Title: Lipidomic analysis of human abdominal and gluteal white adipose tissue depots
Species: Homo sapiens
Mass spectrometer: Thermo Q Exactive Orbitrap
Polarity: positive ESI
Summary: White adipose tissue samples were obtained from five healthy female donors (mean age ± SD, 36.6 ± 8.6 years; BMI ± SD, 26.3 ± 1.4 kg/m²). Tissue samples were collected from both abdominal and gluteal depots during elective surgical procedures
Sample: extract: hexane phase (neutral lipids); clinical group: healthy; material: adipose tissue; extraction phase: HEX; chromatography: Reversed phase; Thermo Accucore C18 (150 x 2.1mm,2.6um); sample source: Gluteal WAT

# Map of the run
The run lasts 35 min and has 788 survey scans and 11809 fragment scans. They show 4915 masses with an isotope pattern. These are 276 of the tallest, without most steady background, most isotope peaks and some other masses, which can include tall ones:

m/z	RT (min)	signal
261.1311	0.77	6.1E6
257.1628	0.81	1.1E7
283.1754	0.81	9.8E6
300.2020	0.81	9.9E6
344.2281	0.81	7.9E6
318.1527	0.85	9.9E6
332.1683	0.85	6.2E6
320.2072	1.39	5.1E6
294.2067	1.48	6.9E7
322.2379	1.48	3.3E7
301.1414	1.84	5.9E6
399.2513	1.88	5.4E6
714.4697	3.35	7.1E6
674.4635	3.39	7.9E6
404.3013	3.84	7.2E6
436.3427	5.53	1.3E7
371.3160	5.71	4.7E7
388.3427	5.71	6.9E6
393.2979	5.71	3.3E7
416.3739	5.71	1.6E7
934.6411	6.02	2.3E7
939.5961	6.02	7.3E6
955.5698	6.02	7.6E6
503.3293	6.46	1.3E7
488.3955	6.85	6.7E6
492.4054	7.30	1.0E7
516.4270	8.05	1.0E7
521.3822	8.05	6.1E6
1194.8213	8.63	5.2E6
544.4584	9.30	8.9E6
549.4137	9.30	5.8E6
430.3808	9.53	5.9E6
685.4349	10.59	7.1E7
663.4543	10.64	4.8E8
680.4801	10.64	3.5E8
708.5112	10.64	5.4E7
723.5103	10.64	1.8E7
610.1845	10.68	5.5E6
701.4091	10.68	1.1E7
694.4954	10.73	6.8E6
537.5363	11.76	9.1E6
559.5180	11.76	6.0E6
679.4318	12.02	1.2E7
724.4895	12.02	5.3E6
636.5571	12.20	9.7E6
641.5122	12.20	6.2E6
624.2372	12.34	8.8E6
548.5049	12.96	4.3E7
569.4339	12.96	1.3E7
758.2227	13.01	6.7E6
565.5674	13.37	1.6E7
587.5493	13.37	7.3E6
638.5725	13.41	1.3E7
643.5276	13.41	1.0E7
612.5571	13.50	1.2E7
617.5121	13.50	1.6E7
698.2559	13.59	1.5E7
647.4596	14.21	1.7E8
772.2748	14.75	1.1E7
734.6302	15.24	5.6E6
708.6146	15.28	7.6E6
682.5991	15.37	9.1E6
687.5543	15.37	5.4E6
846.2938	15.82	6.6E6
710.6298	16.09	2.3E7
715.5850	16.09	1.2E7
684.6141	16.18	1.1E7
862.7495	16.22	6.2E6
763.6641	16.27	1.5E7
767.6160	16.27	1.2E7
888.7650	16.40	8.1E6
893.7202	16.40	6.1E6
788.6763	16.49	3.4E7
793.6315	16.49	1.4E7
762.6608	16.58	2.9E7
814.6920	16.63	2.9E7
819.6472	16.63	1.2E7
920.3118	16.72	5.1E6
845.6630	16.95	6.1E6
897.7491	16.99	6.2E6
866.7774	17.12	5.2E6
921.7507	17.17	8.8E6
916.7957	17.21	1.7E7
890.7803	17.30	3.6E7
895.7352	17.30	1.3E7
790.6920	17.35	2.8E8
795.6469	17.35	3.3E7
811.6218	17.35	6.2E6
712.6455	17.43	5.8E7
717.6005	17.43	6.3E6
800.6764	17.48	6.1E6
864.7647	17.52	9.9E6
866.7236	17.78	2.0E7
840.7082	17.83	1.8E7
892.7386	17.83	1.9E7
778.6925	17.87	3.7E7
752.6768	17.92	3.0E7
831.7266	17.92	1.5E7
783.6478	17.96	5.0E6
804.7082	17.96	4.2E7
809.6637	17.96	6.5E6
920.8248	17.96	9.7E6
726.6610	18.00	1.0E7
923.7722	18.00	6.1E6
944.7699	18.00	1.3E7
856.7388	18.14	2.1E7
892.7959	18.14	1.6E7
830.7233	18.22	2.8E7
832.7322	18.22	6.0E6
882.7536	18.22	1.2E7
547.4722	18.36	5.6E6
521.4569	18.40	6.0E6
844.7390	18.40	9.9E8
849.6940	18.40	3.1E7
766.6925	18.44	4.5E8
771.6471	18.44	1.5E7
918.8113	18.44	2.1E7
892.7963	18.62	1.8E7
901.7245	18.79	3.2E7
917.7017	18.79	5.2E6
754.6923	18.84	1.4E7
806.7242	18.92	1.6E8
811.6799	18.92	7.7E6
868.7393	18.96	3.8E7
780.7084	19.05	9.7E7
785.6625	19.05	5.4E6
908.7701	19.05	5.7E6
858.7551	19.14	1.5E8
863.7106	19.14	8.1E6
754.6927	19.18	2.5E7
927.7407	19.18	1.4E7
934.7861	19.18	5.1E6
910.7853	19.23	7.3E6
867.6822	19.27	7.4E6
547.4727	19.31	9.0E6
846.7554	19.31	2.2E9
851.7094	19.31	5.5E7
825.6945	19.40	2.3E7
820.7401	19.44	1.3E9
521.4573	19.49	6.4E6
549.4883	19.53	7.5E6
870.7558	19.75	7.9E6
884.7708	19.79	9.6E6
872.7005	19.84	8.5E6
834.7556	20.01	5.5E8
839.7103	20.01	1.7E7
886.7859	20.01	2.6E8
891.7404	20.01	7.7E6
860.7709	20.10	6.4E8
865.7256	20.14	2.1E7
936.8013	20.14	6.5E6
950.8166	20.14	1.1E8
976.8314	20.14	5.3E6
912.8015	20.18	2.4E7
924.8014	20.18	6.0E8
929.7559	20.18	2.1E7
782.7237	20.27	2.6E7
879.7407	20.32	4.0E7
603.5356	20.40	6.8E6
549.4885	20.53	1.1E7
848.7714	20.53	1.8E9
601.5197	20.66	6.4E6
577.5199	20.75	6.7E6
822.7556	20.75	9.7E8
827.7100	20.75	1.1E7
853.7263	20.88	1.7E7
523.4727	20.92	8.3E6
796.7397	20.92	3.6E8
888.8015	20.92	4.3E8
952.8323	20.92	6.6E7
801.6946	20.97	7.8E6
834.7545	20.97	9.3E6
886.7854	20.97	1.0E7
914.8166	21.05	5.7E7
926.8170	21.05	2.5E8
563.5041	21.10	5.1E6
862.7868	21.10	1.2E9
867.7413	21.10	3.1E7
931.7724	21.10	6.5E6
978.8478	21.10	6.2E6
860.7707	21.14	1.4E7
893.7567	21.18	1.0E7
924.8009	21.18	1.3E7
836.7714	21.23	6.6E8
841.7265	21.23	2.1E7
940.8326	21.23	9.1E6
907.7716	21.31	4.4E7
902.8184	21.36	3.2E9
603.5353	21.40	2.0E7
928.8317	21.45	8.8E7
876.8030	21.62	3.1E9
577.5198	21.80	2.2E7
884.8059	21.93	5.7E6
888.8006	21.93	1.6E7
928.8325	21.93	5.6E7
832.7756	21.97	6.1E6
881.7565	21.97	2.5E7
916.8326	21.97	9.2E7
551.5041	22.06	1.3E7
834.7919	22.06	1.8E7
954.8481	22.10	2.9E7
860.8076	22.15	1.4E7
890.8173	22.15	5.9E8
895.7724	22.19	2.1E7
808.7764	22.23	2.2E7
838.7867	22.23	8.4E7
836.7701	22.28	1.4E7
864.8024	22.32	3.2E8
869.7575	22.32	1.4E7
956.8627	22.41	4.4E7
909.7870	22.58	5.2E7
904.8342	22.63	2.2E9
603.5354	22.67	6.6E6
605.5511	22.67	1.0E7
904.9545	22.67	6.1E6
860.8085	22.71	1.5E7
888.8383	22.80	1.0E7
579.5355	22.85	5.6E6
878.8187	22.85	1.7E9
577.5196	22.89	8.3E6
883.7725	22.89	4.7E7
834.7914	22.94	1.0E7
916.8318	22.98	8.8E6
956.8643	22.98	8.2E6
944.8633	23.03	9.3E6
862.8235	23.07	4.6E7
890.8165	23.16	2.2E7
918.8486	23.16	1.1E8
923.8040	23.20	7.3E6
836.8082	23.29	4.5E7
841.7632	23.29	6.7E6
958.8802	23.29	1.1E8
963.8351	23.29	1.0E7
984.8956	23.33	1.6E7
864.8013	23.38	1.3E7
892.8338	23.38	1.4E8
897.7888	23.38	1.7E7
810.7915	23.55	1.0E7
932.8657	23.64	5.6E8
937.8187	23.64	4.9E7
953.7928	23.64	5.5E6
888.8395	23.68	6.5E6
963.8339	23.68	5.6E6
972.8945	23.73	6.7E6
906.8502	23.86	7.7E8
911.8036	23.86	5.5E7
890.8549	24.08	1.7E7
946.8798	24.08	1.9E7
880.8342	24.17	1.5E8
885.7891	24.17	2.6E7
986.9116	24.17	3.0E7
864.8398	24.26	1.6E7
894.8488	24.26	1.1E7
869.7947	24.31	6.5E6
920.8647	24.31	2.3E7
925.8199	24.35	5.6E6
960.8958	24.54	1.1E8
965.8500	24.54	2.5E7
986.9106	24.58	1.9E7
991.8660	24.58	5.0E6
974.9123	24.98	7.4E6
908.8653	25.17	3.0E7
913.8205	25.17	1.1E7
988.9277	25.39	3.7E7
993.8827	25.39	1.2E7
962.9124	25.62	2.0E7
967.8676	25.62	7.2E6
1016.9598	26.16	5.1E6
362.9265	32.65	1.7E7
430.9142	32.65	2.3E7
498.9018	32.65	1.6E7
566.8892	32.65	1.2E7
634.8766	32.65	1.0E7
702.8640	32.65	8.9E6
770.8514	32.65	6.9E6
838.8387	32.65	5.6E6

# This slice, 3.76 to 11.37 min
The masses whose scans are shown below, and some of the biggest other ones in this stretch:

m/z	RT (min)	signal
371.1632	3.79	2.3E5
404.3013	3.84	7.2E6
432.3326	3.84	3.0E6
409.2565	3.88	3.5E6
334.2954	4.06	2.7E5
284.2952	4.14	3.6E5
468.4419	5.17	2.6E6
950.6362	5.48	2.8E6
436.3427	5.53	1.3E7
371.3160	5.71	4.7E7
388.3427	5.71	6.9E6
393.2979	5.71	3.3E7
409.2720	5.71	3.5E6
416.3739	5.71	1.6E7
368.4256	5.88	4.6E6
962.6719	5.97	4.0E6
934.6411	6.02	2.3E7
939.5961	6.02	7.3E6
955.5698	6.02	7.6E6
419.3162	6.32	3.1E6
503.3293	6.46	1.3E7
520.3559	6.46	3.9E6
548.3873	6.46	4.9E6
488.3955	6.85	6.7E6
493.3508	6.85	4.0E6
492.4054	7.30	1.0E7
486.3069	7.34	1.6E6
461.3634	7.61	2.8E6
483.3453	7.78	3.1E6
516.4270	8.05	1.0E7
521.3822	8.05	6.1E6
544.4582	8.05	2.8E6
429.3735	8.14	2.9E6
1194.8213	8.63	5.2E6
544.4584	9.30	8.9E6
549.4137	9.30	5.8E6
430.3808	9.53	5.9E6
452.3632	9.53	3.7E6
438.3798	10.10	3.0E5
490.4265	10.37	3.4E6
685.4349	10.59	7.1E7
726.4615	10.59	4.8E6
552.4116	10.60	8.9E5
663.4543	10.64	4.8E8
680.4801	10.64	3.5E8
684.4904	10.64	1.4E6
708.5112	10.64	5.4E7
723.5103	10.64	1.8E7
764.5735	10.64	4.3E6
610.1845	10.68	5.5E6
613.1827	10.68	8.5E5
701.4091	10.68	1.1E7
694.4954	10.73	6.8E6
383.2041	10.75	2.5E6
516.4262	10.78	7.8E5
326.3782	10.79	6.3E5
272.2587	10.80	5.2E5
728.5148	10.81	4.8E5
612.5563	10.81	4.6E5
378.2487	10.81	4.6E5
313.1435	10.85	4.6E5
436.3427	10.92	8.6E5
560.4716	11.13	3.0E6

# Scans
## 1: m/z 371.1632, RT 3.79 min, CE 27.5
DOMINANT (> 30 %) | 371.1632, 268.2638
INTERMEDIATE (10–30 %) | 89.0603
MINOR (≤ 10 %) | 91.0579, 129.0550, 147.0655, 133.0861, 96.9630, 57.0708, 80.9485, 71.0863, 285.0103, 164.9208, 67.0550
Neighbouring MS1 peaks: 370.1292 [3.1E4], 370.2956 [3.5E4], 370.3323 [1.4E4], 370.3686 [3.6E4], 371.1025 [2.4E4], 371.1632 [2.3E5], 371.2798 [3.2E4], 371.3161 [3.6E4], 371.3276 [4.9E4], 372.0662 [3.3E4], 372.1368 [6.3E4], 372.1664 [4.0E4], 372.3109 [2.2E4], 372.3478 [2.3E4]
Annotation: Small ions: 133.0861 C6H13O3+, 129.0550 C6H9O3+, 89.0603 C4H9O2+, 71.0863 C5H11+, 67.0550 C5H7+. Possible markers: 89.0603 (polyethylene glycol unit).

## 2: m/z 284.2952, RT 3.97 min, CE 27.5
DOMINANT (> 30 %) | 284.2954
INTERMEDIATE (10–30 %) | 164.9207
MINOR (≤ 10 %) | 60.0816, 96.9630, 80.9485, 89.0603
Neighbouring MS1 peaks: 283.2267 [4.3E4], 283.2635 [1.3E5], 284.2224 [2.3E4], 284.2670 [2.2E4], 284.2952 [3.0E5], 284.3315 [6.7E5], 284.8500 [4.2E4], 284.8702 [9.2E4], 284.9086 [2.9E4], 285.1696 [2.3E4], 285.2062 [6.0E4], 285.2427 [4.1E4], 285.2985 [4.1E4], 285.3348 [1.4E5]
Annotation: Tentative composition C18H38NO+. A better scan would help confirm this. The spectrum may be mixed.

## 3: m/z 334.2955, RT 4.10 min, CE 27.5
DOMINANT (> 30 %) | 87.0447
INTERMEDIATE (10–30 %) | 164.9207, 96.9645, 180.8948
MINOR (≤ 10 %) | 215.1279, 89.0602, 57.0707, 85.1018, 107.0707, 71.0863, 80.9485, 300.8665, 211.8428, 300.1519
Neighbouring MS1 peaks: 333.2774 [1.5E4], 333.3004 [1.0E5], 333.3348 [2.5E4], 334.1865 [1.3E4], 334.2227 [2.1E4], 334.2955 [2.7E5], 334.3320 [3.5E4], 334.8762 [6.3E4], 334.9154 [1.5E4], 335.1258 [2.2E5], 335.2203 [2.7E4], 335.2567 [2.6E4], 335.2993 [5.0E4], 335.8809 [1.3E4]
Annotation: Ion C18H40NO4+, likely [M+NH4]+ of C18H36O4; structure open.
Peaks: 57.0707 = C4H9+ | 87.0447 = C4H7O2+
Chance of each structure for C18H36O4 [M+NH4]+: 0.44 2-(2-dodecoxyethoxy)ethyl acetate, CCCCCCCCCCCCOCCOCCOC(C)=O | 0.56 something else

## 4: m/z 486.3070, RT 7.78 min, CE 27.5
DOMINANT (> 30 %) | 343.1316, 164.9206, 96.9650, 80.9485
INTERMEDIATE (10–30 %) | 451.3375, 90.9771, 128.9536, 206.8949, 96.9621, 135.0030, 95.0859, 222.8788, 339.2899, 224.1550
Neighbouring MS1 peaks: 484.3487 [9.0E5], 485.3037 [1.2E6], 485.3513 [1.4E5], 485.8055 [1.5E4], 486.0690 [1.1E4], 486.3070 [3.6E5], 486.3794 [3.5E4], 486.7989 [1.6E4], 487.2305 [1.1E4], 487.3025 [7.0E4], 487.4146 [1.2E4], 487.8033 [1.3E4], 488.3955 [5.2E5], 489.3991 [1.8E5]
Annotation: Small ions: 95.0859 C7H11+.

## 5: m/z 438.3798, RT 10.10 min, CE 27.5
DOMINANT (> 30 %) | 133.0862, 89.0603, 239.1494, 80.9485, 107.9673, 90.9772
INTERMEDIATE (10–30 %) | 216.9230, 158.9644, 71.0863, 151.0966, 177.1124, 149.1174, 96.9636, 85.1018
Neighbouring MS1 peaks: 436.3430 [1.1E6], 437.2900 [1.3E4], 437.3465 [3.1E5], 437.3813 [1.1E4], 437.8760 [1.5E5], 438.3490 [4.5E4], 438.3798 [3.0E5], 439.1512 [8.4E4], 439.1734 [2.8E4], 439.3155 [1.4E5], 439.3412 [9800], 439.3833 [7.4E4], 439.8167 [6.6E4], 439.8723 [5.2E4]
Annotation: Ion C23H52NO6+, likely [M+NH4]+ of C23H48O6; structure open.
Peaks: 71.0863 = C5H11+ | 85.1018 = C6H13+ | 151.0966 = C6H15O4+ | 239.1494 = C10H23O6+

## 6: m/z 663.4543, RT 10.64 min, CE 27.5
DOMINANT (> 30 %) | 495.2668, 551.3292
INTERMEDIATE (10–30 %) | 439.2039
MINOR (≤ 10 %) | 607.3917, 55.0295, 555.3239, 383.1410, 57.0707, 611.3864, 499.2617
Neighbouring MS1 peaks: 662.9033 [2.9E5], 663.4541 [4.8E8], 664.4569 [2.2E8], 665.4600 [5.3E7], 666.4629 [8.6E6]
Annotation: Tris(2,4-di-tert-butylphenyl)phosphate, C42H63O4P, [M+H]+, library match (level 2). SMILES CC(C)(C)c1ccc(OP(=O)(Oc2ccc(C(C)(C)C)cc2C(C)(C)C)Oc2ccc(C(C)(C)C)cc2C(C)(C)C)c(C(C)(C)C)c1 Stereochemistry is not determined. Compound class: Organic acids and derivatives > Organic phosphoric acids and derivatives.
Peaks: 383.1410 = C22H24O4P+ | 439.2039 = C26H32O4P+ | 495.2668 = C30H40O4P+ | 551.3292 = C34H48O4P+ | 607.3917 = C38H56O4P+ loss of C4H8

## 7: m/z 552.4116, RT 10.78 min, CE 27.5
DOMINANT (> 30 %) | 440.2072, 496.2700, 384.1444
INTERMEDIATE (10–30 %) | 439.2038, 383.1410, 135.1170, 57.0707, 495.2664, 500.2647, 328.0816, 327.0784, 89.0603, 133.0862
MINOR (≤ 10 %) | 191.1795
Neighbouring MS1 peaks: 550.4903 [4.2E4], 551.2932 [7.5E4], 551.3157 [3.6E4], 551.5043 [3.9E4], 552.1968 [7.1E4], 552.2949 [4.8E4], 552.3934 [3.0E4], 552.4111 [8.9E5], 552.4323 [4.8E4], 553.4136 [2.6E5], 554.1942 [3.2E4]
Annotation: Tentative composition C28H58NO9+. This spectrum alone may not be enough to confirm it. Much of the strong signal is not assigned to this ion.

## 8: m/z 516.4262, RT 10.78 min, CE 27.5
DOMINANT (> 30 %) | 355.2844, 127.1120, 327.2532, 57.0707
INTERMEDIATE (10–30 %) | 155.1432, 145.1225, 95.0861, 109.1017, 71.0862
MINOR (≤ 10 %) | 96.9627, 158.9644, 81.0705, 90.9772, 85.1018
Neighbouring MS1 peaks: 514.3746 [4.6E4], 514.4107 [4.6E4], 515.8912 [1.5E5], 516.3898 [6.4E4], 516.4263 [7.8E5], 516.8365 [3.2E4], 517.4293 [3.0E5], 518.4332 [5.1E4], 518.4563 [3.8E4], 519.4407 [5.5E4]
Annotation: The ion is C29H58NO6+.
Peaks: 57.0707 = C4H9+ | 71.0862 = C5H11+ | 81.0705 = C6H9+ | 85.1018 = C6H13+ | 95.0861 = C7H11+ | 109.1017 = C8H13+ | 127.1120 = C8H15O+ | 145.1225 = C8H17O2+ | 155.1432 = C10H19O+ | 327.2532 = C19H35O4+

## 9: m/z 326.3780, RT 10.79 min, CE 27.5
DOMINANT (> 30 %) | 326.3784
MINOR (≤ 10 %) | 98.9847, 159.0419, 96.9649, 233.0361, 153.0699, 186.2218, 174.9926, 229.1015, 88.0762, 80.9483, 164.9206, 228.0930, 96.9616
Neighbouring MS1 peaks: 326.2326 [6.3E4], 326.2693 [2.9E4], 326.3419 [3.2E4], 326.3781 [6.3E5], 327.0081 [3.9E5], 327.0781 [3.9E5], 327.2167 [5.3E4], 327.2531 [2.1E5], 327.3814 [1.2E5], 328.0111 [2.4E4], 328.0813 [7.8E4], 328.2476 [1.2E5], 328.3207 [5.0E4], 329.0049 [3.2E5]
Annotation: Tentative composition C22H48N+.

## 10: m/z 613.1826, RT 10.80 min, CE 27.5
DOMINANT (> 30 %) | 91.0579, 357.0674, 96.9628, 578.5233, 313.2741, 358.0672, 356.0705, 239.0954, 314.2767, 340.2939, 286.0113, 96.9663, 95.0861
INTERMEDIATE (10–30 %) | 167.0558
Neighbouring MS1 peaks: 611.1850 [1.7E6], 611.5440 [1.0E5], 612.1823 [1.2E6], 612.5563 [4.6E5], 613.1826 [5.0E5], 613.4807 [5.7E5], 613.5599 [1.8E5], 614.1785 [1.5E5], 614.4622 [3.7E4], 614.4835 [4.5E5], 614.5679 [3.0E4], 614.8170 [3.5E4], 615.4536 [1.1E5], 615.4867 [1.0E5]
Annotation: Small ions: 95.0861 C7H11+. The spectrum may be mixed.

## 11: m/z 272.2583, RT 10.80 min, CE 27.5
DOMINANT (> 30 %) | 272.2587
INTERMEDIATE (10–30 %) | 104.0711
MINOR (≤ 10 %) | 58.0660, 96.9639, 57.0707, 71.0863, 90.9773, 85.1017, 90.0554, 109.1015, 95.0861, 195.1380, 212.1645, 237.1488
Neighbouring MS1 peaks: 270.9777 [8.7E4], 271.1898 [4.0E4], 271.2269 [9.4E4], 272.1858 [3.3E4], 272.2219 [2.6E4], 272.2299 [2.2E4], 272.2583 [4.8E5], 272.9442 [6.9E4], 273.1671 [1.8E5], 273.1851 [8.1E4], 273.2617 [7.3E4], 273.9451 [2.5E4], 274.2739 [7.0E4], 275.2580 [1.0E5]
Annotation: [M+H]+ of C16H33NO2; probably 2-(Dodecyldimethylammonio)acetate, CCCCCCCCCCCC[N+](C)(C)CC(=O)[O-] or a near isomer. Class: Carboxylic acids and derivatives.
Peaks: 57.0707 = C4H9+ | 58.0660 = C3H8N+ | 71.0863 = C5H11+ | 85.1017 = C6H13+ | 90.0554 = C3H8NO2+ | 95.0861 = C7H11+ | 104.0711 = C4H10NO2+ | 109.1015 = C8H13+ | 272.2587 = C16H34NO2+ (precursor)

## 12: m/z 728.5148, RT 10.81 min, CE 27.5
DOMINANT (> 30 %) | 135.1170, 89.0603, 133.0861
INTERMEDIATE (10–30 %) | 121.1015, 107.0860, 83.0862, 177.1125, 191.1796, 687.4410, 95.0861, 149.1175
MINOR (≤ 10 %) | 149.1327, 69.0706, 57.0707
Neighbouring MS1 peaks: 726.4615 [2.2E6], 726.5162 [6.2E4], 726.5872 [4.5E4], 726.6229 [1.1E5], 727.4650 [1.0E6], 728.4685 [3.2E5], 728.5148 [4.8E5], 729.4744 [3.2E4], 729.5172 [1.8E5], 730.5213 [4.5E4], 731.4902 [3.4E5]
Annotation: Tentative composition C36H74NO13+. This spectrum alone may not be enough to confirm it.
Peaks: 57.0707 = C4H9+ | 69.0706 = C5H9+ | 83.0862 = C6H11+ | 89.0603 = C4H9O2+ | 95.0861 = C7H11+ | 107.0860 = C8H11+ | 133.0861 = C6H13O3+ | 177.1125 = C8H17O4+ | 191.1796 = C14H23+
Chance of each structure for C36H70O13 [M+NH4]+: 0.12 CCCCCCCCCC(=O)OCCOCCOCCOCCOCCOCCOCCOCCOCCOCCOC(=O)CCCCC | 0.08 CCCCC(CC)C(=O)OCCOCCOCCOCCOCCOCCOCCOCCOCCOCCOC(=O)C(CC)CCCC | 0.04 CCCCCCCC(=O)OCCOCCOCCOCCOCCOCCOCCOCCOCCOCCOC(=O)C(CC)CCCC | 0.76 something else

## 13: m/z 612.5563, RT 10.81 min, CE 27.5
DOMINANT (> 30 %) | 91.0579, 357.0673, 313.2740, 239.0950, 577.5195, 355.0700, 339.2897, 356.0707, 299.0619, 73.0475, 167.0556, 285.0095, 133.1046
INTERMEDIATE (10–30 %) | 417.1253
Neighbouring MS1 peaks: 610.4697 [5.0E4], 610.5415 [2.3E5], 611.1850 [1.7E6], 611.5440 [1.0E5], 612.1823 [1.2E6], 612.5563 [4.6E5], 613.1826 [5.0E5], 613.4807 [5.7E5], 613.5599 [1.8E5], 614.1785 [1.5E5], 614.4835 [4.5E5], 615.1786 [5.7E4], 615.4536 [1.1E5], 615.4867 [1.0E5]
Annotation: The ion is C37H74NO5+. Much of the strong signal is not assigned to this ion. The spectrum may be mixed.

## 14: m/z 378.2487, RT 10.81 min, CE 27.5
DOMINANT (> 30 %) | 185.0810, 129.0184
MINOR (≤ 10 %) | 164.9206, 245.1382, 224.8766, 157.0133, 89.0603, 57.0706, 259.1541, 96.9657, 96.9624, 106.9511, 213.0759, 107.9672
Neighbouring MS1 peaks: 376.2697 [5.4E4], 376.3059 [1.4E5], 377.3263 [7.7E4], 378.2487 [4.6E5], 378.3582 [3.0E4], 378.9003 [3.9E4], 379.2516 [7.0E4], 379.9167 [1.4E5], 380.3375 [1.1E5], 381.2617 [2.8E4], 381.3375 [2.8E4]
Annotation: [M+NH4]+ of C18H32O7, probably Tributyl citrate, CCCCOC(=O)CC(O)(CC(=O)OCCCC)C(=O)OCCCC. Class: Carboxylic acids and derivatives.
Peaks: 57.0706 = C4H9+ (piece *CCCC) | 89.0603 = C4H9O2+ | 129.0184 = C5H5O4+ | 157.0133 = C6H5O5+ | 185.0810 = C9H13O4+
Chance of each structure for C18H32O7 [M+NH4]+: 0.72 Tributyl citrate, CCCCOC(=O)CC(O)(CC(=O)OCCCC)C(=O)OCCCC | 0.05 tris(2-methylpropyl) 2-hydroxypropane-1,2,3-tricarboxylate, CC(C)COC(=O)CC(O)(CC(=O)OCC(C)C)C(=O)OCC(C)C | 0.03 dibutyl 2-(1-butylperoxyethenyl)-2-hydroxybutanedioate, C=C(OOCCCC)C(O)(CC(=O)OCCCC)C(=O)OCCCC | 0.20 something else

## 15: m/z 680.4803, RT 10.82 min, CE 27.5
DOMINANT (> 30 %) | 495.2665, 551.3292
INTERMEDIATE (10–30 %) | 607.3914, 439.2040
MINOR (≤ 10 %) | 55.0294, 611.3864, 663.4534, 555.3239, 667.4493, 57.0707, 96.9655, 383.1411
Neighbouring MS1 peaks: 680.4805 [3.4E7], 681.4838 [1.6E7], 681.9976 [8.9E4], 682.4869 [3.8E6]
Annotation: Elutes with scan 6, and the two masses fit one molecule, C42H63O4P, as [M+H]+ there and [M+NH4]+ here. Tentatively Tris(2,4-di-tert-butylphenyl)phosphate, CC(C)(C)c1ccc(OP(=O)(Oc2ccc(C(C)(C)C)cc2C(C)(C)C)Oc2ccc(C(C)(C)C)cc2C(C)(C)C)c(C(C)(C)C)c1 or a related isomer (C42H63O4P, [M+NH4]+).
Peaks: 439.2040 = C26H32O4P+ | 495.2665 = C30H40O4P+ | 551.3292 = C34H48O4P+
Chance of each structure for C42H63O4P [M+NH4]+: 0.41 Tris(2,4-di-tert-butylphenyl)phosphate, CC(C)(C)c1ccc(OP(=O)(Oc2ccc(C(C)(C)C)cc2C(C)(C)C)Oc2ccc(C(C)(C)C)cc2C(C)(C)C)c(C(C)(C)C)c1 | 0.59 something else

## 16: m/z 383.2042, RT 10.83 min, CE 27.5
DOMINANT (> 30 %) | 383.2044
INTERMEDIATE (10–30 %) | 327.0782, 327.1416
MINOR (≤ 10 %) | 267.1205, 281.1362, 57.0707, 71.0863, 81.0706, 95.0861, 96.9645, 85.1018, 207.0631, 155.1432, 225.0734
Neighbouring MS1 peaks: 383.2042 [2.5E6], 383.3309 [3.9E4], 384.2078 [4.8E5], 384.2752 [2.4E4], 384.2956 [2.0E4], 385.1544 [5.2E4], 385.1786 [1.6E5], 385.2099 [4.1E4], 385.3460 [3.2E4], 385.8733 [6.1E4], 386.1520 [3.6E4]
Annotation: The ion is C18H32NaO7+.

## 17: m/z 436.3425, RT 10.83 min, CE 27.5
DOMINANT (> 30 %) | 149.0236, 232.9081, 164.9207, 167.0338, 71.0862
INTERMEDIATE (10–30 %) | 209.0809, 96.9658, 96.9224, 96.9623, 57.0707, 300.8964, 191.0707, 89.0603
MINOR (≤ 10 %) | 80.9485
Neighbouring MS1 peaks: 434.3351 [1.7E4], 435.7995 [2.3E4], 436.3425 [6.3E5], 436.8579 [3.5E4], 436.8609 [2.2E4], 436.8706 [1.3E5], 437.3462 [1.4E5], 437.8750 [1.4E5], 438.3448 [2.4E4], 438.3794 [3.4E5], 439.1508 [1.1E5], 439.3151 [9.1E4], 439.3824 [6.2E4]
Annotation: Tentatively Diisononyl phthalate, CC(C)CCCCCCOC(=O)c1ccccc1C(=O)OCCCCCCC(C)C or a related isomer (C26H42O4, [M+NH4]+). Class: Benzene and substituted derivatives. A better scan would help confirm this.
Peaks: 57.0707 = C4H9+ | 71.0862 = C5H11+ | 149.0236 = C8H5O3+ | 167.0338 = C8H7O4+ | 191.0707 = C11H11O3+ | 209.0809 = C11H13O4+
Chance of each structure for C26H42O4 [M+NH4]+: 0.35 Diisononyl phthalate, CC(C)CCCCCCOC(=O)c1ccccc1C(=O)OCCCCCCC(C)C | 0.04 Dinonyl phthalate, CCCCCCCCCOC(=O)c1ccccc1C(=O)OCCCCCCCCC | 0.03 Octyl decyl phthalate, CCCCCCCCCCOC(=O)c1ccccc1C(=O)OCCCCCCCC | 0.58 something else

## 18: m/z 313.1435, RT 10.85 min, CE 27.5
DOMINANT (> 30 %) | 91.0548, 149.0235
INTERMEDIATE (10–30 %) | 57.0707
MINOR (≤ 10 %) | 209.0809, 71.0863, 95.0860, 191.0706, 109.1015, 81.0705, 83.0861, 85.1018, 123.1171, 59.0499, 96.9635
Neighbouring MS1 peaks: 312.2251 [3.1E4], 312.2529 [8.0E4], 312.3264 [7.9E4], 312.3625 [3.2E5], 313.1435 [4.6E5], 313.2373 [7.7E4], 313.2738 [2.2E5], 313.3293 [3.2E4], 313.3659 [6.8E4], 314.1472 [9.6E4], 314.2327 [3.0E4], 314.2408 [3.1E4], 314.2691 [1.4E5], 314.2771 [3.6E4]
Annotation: [M+H]+ of C19H20O4; probably Benzyl butyl phthalate, CCCCOC(=O)c1ccccc1C(=O)OCc1ccccc1 or a near isomer. Class: Benzene and substituted derivatives. The spectrum may be mixed.
Peaks: 57.0707 = C4H9+ | 71.0863 = C5H11+ | 81.0705 = C6H9+ | 83.0861 = C6H11+ | 85.1018 = C6H13+ | 91.0548 = C7H7+ | 95.0860 = C7H11+ | 109.1015 = C8H13+ | 149.0235 = C8H5O3+ | 191.0706 = C11H11O3+ | 209.0809 = C11H13O4+

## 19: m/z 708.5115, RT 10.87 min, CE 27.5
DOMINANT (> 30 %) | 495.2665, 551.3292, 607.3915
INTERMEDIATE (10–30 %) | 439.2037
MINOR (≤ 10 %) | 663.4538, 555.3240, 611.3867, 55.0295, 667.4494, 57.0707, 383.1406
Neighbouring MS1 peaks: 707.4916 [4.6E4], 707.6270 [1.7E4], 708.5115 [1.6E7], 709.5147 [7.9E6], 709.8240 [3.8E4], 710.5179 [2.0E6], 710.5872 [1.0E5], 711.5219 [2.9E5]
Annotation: Small ions: 55.0295 C2H3N2+. Ranked ion formulas (unconfirmed): C46H66N3O3+ 0.09.

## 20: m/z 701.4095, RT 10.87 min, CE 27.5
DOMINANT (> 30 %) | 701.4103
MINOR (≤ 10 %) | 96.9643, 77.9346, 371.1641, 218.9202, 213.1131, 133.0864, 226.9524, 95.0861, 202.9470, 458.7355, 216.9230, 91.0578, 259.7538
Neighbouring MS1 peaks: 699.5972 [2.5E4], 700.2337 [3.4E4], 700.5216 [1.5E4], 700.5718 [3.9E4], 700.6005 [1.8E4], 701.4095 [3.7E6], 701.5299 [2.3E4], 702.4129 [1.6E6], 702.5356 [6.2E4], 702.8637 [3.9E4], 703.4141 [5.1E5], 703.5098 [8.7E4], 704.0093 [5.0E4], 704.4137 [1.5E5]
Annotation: This mass peaks at the same time as that of scan 6, and together they fit one molecule, C42H63O4P, as [M+H]+ there and [M+K]+ here. The ion is then C42H63KO4P+.

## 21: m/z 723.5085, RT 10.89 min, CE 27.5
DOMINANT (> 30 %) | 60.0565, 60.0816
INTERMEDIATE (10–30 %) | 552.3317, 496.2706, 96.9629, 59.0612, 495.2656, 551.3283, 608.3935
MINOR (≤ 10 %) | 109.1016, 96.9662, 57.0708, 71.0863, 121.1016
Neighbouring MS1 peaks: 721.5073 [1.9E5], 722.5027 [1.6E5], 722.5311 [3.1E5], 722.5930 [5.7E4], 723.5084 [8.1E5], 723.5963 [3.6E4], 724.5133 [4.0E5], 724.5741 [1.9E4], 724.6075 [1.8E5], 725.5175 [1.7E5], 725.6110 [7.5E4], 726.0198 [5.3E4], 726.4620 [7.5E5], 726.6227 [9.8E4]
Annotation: Small ions: 109.1016 C8H13+, 71.0863 C5H11+, 59.0612 C2H7N2+.

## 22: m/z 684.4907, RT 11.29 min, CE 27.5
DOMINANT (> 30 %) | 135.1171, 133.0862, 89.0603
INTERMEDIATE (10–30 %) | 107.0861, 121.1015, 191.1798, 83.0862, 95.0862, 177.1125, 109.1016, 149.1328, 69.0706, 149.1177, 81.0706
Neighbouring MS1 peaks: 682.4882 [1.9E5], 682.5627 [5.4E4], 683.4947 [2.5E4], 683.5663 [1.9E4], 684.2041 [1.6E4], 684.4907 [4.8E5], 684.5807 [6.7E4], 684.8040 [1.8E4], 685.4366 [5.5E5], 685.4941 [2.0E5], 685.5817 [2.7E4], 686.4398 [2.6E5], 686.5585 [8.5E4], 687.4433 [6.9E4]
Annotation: Tentative composition C34H70NO12+.
Peaks: 69.0706 = C5H9+ | 81.0706 = C6H9+ | 83.0862 = C6H11+ | 89.0603 = C4H9O2+ | 95.0862 = C7H11+ | 107.0861 = C8H11+ | 109.1016 = C8H13+ | 133.0862 = C6H13O3+ | 177.1125 = C8H17O4+ | 191.1798 = C14H23+
Chance of each structure for C34H66O12 [M+NH4]+: 0.35 CC(C)CC(C)(C#CC(C)(CC(C)C)OCCOCCOCCOCCOCCO)OCCOCCOCCOCCOCCO | 0.65 something else

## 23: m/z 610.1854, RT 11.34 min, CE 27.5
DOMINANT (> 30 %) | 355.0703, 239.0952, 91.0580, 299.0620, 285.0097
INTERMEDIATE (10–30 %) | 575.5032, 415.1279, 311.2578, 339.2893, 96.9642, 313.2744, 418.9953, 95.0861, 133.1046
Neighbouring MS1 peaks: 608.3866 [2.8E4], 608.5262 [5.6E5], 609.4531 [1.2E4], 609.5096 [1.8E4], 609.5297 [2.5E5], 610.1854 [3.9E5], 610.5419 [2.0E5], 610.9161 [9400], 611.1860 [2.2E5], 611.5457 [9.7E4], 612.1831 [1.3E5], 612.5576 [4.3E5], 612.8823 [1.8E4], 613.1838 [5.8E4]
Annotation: Reads as siloxane background ion. A better scan would help confirm this.

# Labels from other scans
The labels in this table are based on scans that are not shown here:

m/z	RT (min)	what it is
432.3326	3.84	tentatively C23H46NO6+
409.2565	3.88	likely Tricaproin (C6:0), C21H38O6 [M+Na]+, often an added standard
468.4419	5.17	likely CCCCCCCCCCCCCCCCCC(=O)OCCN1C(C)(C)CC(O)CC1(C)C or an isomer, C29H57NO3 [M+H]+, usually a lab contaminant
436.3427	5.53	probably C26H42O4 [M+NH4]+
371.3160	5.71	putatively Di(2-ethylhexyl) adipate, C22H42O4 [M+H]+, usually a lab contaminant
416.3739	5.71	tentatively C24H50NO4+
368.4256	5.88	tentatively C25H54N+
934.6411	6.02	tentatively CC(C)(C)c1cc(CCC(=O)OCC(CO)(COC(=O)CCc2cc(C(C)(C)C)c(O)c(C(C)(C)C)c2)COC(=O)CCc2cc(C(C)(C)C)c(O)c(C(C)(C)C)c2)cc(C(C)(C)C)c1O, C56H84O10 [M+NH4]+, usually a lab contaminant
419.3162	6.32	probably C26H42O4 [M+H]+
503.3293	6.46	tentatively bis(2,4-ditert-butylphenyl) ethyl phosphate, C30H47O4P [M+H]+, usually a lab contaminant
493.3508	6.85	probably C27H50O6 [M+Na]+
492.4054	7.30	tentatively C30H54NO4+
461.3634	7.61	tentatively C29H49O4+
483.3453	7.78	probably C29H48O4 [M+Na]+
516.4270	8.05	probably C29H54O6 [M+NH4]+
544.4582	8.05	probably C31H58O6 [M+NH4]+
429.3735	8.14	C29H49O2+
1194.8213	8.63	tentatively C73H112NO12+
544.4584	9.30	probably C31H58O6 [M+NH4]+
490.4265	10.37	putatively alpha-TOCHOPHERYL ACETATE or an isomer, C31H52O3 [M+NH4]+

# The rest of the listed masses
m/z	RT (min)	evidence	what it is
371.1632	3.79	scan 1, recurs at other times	unassigned (perhaps background, or a peak's tail)
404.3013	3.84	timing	probably [M+NH4]+ of the molecule that gives 409.2565 (likely Tricaproin (C6:0)), often an added standard
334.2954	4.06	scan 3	probably C18H36O4 [M+NH4]+
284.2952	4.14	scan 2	tentatively C18H38NO+ (the spectrum may be mixed)
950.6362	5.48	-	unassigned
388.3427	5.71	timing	probably [M+NH4]+ of the molecule that gives 371.3160 (putatively Di(2-ethylhexyl) adipate), usually a lab contaminant
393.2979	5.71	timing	probably [M+Na]+ of the molecule that gives 371.3160 (putatively Di(2-ethylhexyl) adipate), usually a lab contaminant
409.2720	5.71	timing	probably [M+K]+ of the molecule that gives 371.3160 (putatively Di(2-ethylhexyl) adipate), usually a lab contaminant
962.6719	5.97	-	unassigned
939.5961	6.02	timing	probably [M+Na]+ of the molecule that gives 934.6411 (C56H84O10), usually a lab contaminant
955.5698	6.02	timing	probably [M+K]+ of the molecule that gives 934.6411 (C56H84O10), usually a lab contaminant
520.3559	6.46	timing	probably [M+NH4]+ of the molecule that gives 503.3293 (tentatively bis(2,4-ditert-butylphenyl) ethyl phosphate), usually a lab contaminant
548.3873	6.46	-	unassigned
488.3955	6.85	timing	probably [M+NH4]+ of the molecule that gives 493.3508 (C27H50O6)
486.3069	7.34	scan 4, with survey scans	probably an isotope peak of 485.3035
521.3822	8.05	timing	probably [M+Na]+ of the molecule that gives 516.4270 (C29H54O6)
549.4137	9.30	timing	probably [M+Na]+ of the molecule that gives 544.4584 (C31H58O6)
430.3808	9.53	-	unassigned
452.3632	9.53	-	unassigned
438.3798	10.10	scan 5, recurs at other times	probably C23H48O6 [M+NH4]+ (perhaps background, or a peak's tail)
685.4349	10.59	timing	probably [M+Na]+ of the molecule that gives 663.4543 (putatively Tris(2,4-di-tert-butylphenyl)phosphate), usually a lab contaminant
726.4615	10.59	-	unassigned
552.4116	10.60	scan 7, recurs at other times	tentatively C28H58NO9+ (the spectrum may be mixed) (perhaps background, or a peak's tail)
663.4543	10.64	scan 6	putatively Tris(2,4-di-tert-butylphenyl)phosphate, C42H63O4P [M+H]+, usually a lab contaminant
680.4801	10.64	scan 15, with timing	probably [M+NH4]+ of the molecule that gives 663.4543 (putatively Tris(2,4-di-tert-butylphenyl)phosphate), usually a lab contaminant
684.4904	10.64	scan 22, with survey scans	probably an isotope peak of 680.4801, and not the ion that its scan alone suggests
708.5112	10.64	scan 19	unassigned
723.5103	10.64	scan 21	unassigned
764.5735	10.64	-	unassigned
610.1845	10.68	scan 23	probably a siloxane background ion
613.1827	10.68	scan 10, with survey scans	probably an isotope peak of 610.1845
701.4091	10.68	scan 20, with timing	probably [M+K]+ of the molecule that gives 663.4543 (putatively Tris(2,4-di-tert-butylphenyl)phosphate), usually a lab contaminant
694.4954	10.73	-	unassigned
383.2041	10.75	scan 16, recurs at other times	probably C18H32NaO7+ (perhaps background, or a peak's tail)
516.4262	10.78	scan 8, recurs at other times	C29H58NO6+ (perhaps background, or a peak's tail)
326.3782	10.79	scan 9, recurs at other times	tentatively C22H48N+ (perhaps background, or a peak's tail)
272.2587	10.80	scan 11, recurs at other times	likely 2-(Dodecyldimethylammonio)acetate or an isomer, C16H33NO2 [M+H]+, usually a lab contaminant (perhaps background, or a peak's tail)
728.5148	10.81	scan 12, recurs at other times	tentatively C36H74NO13+ (perhaps background, or a peak's tail)
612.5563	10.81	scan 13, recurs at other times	probably C37H74NO5+ (the spectrum may be mixed) (perhaps background, or a peak's tail)
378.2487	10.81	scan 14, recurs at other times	likely Tributyl citrate, C18H32O7 [M+NH4]+, usually a lab contaminant (perhaps background, or a peak's tail)
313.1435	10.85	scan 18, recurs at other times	likely Benzyl butyl phthalate or an isomer, C19H20O4 [M+H]+ (the spectrum may be mixed), usually a lab contaminant (perhaps background, or a peak's tail)
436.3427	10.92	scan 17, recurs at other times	tentatively Diisononyl phthalate or an isomer, C26H42O4 [M+NH4]+, usually a lab contaminant (perhaps background, or a peak's tail)
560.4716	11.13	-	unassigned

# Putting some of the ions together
- At 3.88 min, 2 masses probably come from one molecule, likely Tricaproin (C6:0) (C21H38O6), often an added standard: 409.2565 [M+Na]+ and 404.3013 [M+NH4]+.
- At 5.71 min, 4 masses probably come from one molecule, putatively Di(2-ethylhexyl) adipate (C22H42O4), usually a lab contaminant: 371.3160 [M+H]+, 393.2979 [M+Na]+, 388.3427 [M+NH4]+ and 409.2720 [M+K]+.
- At 6.02 min, 3 masses probably come from one molecule, tentatively CC(C)(C)c1cc(CCC(=O)OCC(CO)(COC(=O)CCc2cc(C(C)(C)C)c(O)c(C(C)(C)C)c2)COC(=O)CCc2cc(C(C)(C)C)c(O)c(C(C)(C)C)c2)cc(C(C)(C)C)c1O (C56H84O10), usually a lab contaminant: 934.6411 [M+NH4]+, 939.5961 [M+Na]+ and 955.5698 [M+K]+.
- At 6.46 min, 2 masses probably come from one molecule, tentatively bis(2,4-ditert-butylphenyl) ethyl phosphate (C30H47O4P), usually a lab contaminant: 503.3293 [M+H]+ and 520.3559 [M+NH4]+.
- At 6.85 min, 2 masses probably come from one molecule, C27H50O6: 493.3508 [M+Na]+ and 488.3955 [M+NH4]+.
- At 8.05 min, 2 masses probably come from one molecule, C29H54O6: 516.4270 [M+NH4]+ and 521.3822 [M+Na]+.
- At 9.30 min, 2 masses probably come from one molecule, C31H58O6: 544.4584 [M+NH4]+ and 549.4137 [M+Na]+.
- At 10.64 min, 4 masses probably come from one molecule, putatively Tris(2,4-di-tert-butylphenyl)phosphate (C42H63O4P), usually a lab contaminant: 663.4543 [M+H]+, 685.4349 [M+Na]+, 680.4801 [M+NH4]+ and 701.4091 [M+K]+.